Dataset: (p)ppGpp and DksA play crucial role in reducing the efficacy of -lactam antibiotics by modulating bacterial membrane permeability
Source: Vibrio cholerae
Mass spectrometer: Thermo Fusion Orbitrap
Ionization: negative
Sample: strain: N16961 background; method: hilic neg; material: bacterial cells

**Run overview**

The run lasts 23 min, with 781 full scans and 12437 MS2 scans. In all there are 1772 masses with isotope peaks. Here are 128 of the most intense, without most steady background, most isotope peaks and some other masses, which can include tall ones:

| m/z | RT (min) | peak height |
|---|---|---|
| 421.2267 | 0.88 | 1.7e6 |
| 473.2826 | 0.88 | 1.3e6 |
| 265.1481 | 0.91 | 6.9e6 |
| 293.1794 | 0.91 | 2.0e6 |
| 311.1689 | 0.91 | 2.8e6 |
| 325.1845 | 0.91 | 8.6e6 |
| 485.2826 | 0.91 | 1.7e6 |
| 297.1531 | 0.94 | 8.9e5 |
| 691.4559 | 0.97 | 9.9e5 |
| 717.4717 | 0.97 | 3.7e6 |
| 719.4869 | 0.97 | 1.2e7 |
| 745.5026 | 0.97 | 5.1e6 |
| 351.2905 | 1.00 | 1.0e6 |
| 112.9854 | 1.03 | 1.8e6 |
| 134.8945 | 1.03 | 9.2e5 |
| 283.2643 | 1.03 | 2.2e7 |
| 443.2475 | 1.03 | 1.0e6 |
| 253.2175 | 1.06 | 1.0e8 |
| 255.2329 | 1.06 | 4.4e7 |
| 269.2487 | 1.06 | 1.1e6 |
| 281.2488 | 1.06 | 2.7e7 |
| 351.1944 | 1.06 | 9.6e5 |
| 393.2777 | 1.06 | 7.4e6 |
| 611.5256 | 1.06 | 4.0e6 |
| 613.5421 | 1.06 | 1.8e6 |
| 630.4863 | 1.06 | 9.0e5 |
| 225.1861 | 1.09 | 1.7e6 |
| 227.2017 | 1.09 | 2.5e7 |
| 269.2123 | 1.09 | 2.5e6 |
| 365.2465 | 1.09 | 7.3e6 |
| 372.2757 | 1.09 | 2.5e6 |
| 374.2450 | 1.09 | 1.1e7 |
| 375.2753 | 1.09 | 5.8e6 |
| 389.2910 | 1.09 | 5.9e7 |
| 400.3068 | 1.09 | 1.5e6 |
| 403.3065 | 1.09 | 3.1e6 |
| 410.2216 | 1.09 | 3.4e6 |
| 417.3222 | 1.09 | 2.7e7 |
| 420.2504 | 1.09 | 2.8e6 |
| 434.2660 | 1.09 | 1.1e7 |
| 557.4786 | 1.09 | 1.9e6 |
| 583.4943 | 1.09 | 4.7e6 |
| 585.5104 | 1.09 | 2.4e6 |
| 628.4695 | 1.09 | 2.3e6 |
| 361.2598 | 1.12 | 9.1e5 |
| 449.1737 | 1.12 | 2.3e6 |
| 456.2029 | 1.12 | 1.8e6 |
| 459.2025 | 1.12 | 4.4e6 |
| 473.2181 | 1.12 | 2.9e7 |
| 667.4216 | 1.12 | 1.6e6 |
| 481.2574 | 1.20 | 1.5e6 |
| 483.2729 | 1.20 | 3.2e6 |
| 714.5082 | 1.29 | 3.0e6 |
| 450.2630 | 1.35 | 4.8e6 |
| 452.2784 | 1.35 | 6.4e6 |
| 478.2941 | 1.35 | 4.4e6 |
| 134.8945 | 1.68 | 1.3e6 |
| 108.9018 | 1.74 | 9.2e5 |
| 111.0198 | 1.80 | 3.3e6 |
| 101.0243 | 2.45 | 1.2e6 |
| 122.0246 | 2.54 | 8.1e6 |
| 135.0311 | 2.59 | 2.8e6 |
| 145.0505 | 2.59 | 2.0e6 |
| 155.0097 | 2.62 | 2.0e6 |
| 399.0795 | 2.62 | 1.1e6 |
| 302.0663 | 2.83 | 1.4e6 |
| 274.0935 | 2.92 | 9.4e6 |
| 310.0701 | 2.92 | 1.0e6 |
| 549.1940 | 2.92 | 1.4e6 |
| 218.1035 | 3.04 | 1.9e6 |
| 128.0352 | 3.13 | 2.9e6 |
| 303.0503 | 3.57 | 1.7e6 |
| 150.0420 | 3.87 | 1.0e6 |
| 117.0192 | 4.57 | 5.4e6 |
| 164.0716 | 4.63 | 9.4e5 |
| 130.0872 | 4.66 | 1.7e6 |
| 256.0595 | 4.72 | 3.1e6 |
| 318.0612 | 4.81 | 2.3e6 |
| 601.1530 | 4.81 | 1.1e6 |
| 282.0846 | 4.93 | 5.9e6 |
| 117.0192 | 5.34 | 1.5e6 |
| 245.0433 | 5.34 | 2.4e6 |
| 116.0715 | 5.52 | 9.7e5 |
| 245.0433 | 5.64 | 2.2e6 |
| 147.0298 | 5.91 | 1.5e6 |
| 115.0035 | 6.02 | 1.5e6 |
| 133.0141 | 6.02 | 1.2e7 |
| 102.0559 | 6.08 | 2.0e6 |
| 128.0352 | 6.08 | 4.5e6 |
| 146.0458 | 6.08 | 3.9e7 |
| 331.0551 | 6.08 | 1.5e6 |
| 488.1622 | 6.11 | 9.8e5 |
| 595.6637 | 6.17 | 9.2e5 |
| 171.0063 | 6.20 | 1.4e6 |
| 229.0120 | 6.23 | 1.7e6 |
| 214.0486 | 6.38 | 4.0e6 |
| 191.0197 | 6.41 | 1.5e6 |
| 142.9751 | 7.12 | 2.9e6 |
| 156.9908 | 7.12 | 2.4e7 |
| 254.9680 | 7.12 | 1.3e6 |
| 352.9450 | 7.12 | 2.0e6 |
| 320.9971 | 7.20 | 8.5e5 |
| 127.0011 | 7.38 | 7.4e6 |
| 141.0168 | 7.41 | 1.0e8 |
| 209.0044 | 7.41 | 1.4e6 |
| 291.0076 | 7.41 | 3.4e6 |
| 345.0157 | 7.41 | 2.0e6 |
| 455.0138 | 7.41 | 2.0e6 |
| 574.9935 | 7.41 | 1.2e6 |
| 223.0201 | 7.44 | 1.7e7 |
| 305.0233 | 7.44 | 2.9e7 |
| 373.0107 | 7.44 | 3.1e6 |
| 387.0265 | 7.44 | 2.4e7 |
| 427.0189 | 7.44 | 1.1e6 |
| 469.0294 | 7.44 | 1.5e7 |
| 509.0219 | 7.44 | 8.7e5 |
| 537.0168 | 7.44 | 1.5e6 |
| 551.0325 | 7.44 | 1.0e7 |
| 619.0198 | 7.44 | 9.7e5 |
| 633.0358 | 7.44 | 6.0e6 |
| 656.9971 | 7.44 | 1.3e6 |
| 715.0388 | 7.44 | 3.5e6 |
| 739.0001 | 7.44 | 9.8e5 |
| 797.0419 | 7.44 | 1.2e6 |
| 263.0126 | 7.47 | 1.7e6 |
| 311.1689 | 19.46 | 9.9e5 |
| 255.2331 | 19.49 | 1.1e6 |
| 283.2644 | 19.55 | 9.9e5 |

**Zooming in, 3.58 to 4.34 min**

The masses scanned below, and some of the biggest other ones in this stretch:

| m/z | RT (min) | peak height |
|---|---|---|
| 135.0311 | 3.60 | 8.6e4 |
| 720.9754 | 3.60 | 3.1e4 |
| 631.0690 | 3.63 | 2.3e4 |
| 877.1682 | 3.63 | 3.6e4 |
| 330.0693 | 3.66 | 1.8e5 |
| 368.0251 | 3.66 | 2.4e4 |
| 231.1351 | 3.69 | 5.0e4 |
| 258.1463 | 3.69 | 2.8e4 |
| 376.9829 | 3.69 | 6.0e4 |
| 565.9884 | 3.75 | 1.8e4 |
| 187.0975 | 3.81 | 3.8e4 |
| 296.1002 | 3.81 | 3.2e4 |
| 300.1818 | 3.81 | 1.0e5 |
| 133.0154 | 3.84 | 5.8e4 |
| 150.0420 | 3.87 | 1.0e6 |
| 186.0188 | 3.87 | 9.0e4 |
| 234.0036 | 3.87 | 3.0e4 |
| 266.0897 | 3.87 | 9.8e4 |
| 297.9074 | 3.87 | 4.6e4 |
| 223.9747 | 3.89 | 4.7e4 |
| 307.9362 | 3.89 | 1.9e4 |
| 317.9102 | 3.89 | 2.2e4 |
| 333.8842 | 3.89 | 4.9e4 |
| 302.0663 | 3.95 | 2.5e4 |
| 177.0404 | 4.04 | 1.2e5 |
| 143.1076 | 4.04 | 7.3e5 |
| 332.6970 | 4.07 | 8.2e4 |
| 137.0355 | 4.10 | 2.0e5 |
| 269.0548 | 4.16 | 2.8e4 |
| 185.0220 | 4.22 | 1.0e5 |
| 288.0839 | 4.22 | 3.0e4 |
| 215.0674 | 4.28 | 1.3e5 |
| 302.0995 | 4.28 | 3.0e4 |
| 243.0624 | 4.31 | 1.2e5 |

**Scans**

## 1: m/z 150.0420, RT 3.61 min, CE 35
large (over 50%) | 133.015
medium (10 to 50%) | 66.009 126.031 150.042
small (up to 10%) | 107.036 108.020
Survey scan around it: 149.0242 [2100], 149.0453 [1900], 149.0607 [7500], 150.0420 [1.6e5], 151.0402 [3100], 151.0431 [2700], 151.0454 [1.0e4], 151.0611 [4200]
Level 2: guanine | C5H5N5O | [M-H]- | Nc1nc2nc[nH]c2c(=O)[nH]1. Class: Imidazopyrimidines.
Peak assignments:
  150.042 C5H4N5O- precursor
  108.020 C4H2N3O- (loss of CH2N2)
  107.036 C4H3N4- (loss of HNCO)

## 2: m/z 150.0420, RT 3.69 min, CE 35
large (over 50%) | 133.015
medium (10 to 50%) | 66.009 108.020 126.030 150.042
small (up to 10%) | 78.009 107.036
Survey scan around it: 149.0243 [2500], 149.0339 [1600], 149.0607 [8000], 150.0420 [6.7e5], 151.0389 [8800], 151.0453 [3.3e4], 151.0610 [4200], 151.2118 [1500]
Putatively guanine (C5H5N5O, [M-H]-): O=c1[nH]c(N)nc2nc[nH]c12.
Peak assignments:
  150.042 C5H4N5O- precursor
  108.020 C4H2N3O- (loss of CH2N2)
  107.036 C4H3N4- (loss of HNCO)
  78.009 C3N3- (loss of C2H4N2O)

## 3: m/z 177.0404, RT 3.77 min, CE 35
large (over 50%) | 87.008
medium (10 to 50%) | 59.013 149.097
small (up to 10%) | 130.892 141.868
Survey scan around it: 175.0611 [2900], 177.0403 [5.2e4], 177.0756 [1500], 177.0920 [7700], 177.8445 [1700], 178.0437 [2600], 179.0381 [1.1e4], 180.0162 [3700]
Composition C6H9O6-; not identified further. Confidence 0.99.
Peak assignments:
  87.008 C3H3O3- (loss of C3H6O3)
  59.013 C2H3O2-

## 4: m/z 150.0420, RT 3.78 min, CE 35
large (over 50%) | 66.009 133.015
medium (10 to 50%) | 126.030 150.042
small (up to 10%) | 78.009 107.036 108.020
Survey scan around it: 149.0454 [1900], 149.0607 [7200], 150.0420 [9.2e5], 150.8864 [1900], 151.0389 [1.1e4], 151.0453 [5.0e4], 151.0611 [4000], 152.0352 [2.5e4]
Neutral formula C5H5N5O ([M-H]-); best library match guanine, SMILES Nc1nc2nc[nH]c2c(=O)[nH]1.
Peak assignments:
  150.042 C5H4N5O- precursor
  108.020 C4H2N3O- (loss of CH2N2)
  107.036 C4H3N4- (loss of HNCO)
  78.009 C3N3- (loss of C2H4N2O)

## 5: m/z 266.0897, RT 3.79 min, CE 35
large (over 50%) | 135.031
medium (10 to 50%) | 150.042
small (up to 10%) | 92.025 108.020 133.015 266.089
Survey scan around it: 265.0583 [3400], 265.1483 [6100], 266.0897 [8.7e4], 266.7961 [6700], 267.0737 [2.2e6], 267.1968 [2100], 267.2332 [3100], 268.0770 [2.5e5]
C10H12N5O4-; most likely C10H13N5O4 as [M-H]-. No structure assigned. Confidence 1.00. Likely class: Purine nucleosides.
Candidates for C10H13N5O4 [M-H]-, with the chance of each:
  2'-Deoxyguanosine, N=c1nc(O)c2ncn(C3CC(O)C(CO)O3)c2[nH]1: 0.08
  NC1C(O)C(CO)OC1n1cnc2c(=O)[nH]cnc21: 0.05
  Nc1nc2c(ncn2CC2(CO)OC2CO)c(=O)[nH]1: 0.04
  not listed: 0.83
Peak assignments:
  266.089 C10H12N5O4- precursor
  150.042 C5H4N5O-
  135.031 C5H3N4O-
  108.020 C4H2N3O-
  92.025 C4H2N3-

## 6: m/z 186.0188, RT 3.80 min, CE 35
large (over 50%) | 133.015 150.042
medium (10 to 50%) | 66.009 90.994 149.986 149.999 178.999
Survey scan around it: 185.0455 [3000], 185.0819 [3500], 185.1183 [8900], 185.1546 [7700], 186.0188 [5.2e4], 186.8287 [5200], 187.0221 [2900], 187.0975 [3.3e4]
Appears at about the same time as scan 1, and together they fit one molecule, C5H5N5O, as [M-H]- there and [M+Cl]- here. That would make the ion C5H5ClN5O-.
Peak assignments:
  150.042 C5H4N5O- (loss of HCl)

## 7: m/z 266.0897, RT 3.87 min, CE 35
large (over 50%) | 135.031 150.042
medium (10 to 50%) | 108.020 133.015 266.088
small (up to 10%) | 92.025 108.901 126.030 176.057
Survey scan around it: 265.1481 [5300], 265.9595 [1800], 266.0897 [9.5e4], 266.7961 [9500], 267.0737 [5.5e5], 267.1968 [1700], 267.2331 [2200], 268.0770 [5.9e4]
C10H12N5O4-; most likely C10H13N5O4 as [M-H]-. No structure assigned. Confidence 1.00. Likely class: Purine nucleosides.
Candidates for C10H13N5O4 [M-H]-, with the chance of each:
  2'-Deoxyguanosine, N=c1nc(O)c2ncn(C3CC(O)C(CO)O3)c2[nH]1: 0.08
  NC1C(O)C(CO)OC1n1cnc2c(=O)[nH]cnc21: 0.05
  Nc1nc2c(ncn2CC2(CO)OC2CO)c(=O)[nH]1: 0.04
  not listed: 0.83
Peak assignments:
  266.088 C10H12N5O4- precursor
  176.057 C7H6N5O- (loss of C3H6O3)
  150.042 C5H4N5O-
  135.031 C5H3N4O-
  126.030 C4H4N3O2-
  108.020 C4H2N3O-
  92.025 C4H2N3-

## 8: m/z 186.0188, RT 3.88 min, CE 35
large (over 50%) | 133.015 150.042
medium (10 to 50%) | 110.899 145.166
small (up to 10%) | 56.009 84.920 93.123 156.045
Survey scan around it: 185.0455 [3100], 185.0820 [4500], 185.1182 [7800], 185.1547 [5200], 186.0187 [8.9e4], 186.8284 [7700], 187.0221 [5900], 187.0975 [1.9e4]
This mass peaks at the same time as that of scan 1, and the two masses fit one molecule, C5H5N5O, as [M-H]- there and [M+Cl]- here. That would make the ion C5H5ClN5O-.
Candidates for C5H5N5O [M+Cl]-, with the chance of each:
  guanine, Nc1nc(O)c2[nH]cnc2n1: 0.35
  not listed: 0.65
Peak assignments:
  150.042 C5H4N5O- (loss of HCl)

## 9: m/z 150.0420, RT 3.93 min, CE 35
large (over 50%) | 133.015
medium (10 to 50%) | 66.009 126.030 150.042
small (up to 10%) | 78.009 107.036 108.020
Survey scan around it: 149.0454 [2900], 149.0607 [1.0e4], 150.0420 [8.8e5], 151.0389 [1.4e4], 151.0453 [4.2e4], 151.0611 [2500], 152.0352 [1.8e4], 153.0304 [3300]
Putatively guanine (C5H5N5O, [M-H]-): Nc1nc2nc[nH]c2c(=O)[nH]1 Regioisomers cannot be ruled out by MS2. Belongs to Organoheterocyclic compounds / Imidazopyrimidines.
Peak assignments:
  150.042 C5H4N5O- precursor
  108.020 C4H2N3O- (loss of CH2N2)
  107.036 C4H3N4- (loss of HNCO)
  78.009 C3N3- (loss of C2H4N2O)

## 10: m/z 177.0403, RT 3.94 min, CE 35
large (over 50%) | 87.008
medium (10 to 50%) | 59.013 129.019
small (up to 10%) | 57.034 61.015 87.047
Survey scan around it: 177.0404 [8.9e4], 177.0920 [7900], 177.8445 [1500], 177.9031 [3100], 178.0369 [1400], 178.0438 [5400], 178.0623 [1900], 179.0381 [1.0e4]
Composition C6H9O6-; not identified further. Confidence 1.00. Likely class: Keto acids and derivatives.
Peak assignments:
  129.019 C5H5O4- (loss of CH4O2)
  87.008 C3H3O3- (loss of C3H6O3)
  59.013 C2H3O2-
  57.034 C3H5O-

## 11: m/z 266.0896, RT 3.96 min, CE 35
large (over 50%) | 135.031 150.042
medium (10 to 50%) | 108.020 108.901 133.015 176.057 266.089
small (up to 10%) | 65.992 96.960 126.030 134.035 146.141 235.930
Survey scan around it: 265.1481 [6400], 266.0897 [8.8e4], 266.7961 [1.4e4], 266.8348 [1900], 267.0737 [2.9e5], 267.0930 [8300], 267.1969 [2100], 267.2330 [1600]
C10H12N5O4-; most likely C10H13N5O4 as [M-H]-. No structure assigned. Confidence 0.98. Likely class: Purine nucleosides.
Candidates for C10H13N5O4 [M-H]-, with the chance of each:
  2'-Deoxyguanosine, N=c1nc(O)c2ncn(C3CC(O)C(CO)O3)c2[nH]1: 0.08
  NC1C(O)C(CO)OC1n1cnc2c(=O)[nH]cnc21: 0.05
  Nc1nc2c(ncn2CC2(CO)OC2CO)c(=O)[nH]1: 0.04
  not listed: 0.83
Peak assignments:
  266.089 C10H12N5O4- precursor
  176.057 C7H6N5O- (loss of C3H6O3)
  150.042 C5H4N5O-
  135.031 C5H3N4O-
  134.035 C6H4N3O-
  126.030 C4H4N3O2-
  108.020 C4H2N3O-

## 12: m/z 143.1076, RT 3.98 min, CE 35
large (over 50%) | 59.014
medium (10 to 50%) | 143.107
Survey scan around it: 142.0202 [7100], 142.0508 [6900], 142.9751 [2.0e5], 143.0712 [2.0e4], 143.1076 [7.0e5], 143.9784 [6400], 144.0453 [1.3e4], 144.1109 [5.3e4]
C8H15O2-; most likely C8H16O2 as [M-H]-. No structure assigned. Confidence 0.95.
Candidates for C8H16O2 [M-H]-, with the chance of each:
  Hexyl acetate, CCCCCCOC(C)=O: 0.25
  not listed: 0.75
Peak assignments:
  143.107 C8H15O2- precursor
  59.014 C2H3O2- (loss of C6H12)

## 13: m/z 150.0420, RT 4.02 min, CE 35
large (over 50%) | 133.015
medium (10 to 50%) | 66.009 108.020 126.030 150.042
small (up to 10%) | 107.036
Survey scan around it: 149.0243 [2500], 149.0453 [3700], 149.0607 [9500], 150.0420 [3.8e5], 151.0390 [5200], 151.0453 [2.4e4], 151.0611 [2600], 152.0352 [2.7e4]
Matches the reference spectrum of guanine. Formula C5H5N5O, ion [M-H]-, structure c1(=O)[nH]c(N)nc2nc[nH]c12.
Peak assignments:
  150.042 C5H4N5O- precursor
  108.020 C4H2N3O- (loss of CH2N2)
  107.036 C4H3N4- (loss of HNCO)

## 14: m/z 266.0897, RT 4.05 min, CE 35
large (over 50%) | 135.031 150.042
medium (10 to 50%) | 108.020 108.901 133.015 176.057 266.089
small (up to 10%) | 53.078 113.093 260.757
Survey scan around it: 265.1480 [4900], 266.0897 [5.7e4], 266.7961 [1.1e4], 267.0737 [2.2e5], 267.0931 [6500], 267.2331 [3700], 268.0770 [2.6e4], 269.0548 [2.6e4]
C10H12N5O4-; most likely C10H13N5O4 as [M-H]-. No structure assigned. Confidence 0.98. Likely class: Purine nucleosides.
Candidates for C10H13N5O4 [M-H]-, with the chance of each:
  2'-Deoxyguanosine, N=c1nc(O)c2ncn(C3CC(O)C(CO)O3)c2[nH]1: 0.08
  NC1C(O)C(CO)OC1n1cnc2c(=O)[nH]cnc21: 0.05
  Nc1nc2c(ncn2CC2(CO)OC2CO)c(=O)[nH]1: 0.04
  not listed: 0.83
Peak assignments:
  266.089 C10H12N5O4- precursor
  176.057 C7H6N5O- (loss of C3H6O3)
  150.042 C5H4N5O-
  135.031 C5H3N4O-
  108.020 C4H2N3O-

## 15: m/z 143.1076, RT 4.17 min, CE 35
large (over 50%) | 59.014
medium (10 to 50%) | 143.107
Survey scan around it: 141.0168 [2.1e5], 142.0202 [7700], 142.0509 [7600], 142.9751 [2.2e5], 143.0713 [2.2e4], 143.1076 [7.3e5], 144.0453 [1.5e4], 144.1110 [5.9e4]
C8H15O2-; most likely C8H16O2 as [M-H]-. No structure assigned. Confidence 0.79.
Candidates for C8H16O2 [M-H]-, with the chance of each:
  Hexyl acetate, CCCCCCOC(C)=O: 0.25
  not listed: 0.75
Peak assignments:
  143.107 C8H15O2- precursor
  59.014 C2H3O2- (loss of C6H12)

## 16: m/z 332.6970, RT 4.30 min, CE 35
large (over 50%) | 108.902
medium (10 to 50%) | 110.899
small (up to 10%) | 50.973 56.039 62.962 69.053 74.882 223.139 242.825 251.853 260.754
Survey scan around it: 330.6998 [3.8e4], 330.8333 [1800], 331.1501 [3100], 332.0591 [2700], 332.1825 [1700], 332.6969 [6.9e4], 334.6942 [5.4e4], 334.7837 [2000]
Likely inorganic or metal-containing ion. Confidence 0.65.

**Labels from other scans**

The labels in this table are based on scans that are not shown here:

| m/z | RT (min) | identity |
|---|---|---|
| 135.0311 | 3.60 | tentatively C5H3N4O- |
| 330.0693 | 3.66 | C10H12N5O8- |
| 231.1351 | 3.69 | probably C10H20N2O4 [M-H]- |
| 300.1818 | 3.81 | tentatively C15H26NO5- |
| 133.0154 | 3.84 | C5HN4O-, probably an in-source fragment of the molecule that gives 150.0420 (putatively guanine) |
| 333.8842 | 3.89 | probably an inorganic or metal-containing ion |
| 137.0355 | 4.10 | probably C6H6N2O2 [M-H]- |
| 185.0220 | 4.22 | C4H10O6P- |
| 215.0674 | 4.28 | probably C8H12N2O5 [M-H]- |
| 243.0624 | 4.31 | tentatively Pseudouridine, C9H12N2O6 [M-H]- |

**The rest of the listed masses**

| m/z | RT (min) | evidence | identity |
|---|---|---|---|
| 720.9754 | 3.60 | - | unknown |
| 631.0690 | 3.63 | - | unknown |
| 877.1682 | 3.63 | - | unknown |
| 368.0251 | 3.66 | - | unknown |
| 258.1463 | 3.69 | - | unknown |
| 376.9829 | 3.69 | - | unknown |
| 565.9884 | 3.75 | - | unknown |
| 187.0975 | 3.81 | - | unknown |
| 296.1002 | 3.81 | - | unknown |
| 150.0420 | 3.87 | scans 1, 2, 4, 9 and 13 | putatively guanine, C5H5N5O [M-H]- |
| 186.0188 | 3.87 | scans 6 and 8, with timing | probably [M+Cl]- of the molecule that gives 150.0420 (putatively guanine) |
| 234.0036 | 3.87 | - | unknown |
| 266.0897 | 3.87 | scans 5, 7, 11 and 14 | probably C10H13N5O4 [M-H]- |
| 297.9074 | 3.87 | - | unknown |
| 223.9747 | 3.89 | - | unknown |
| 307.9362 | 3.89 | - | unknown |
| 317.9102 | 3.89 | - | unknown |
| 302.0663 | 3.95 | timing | probably [M+Cl]- of the molecule that gives 266.0897 (C10H13N5O4) |
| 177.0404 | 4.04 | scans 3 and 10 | C6H9O6- |
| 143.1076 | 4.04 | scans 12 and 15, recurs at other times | probably C8H16O2 [M-H]- (perhaps background, or a peak's tail) |
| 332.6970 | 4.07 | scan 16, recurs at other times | probably an inorganic or metal-containing ion (perhaps background, or a peak's tail) |
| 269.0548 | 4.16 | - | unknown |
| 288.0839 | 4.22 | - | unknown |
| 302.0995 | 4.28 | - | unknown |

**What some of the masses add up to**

- At 3.87 min, 3 masses probably come from one molecule, putatively guanine (C5H5N5O): 150.0420 [M-H]-, 186.0188 [M+Cl]- and 133.0154 fragment.
- At 3.87 min, 2 masses probably come from one molecule, C10H13N5O4: 266.0897 [M-H]- and 302.0663 [M+Cl]-.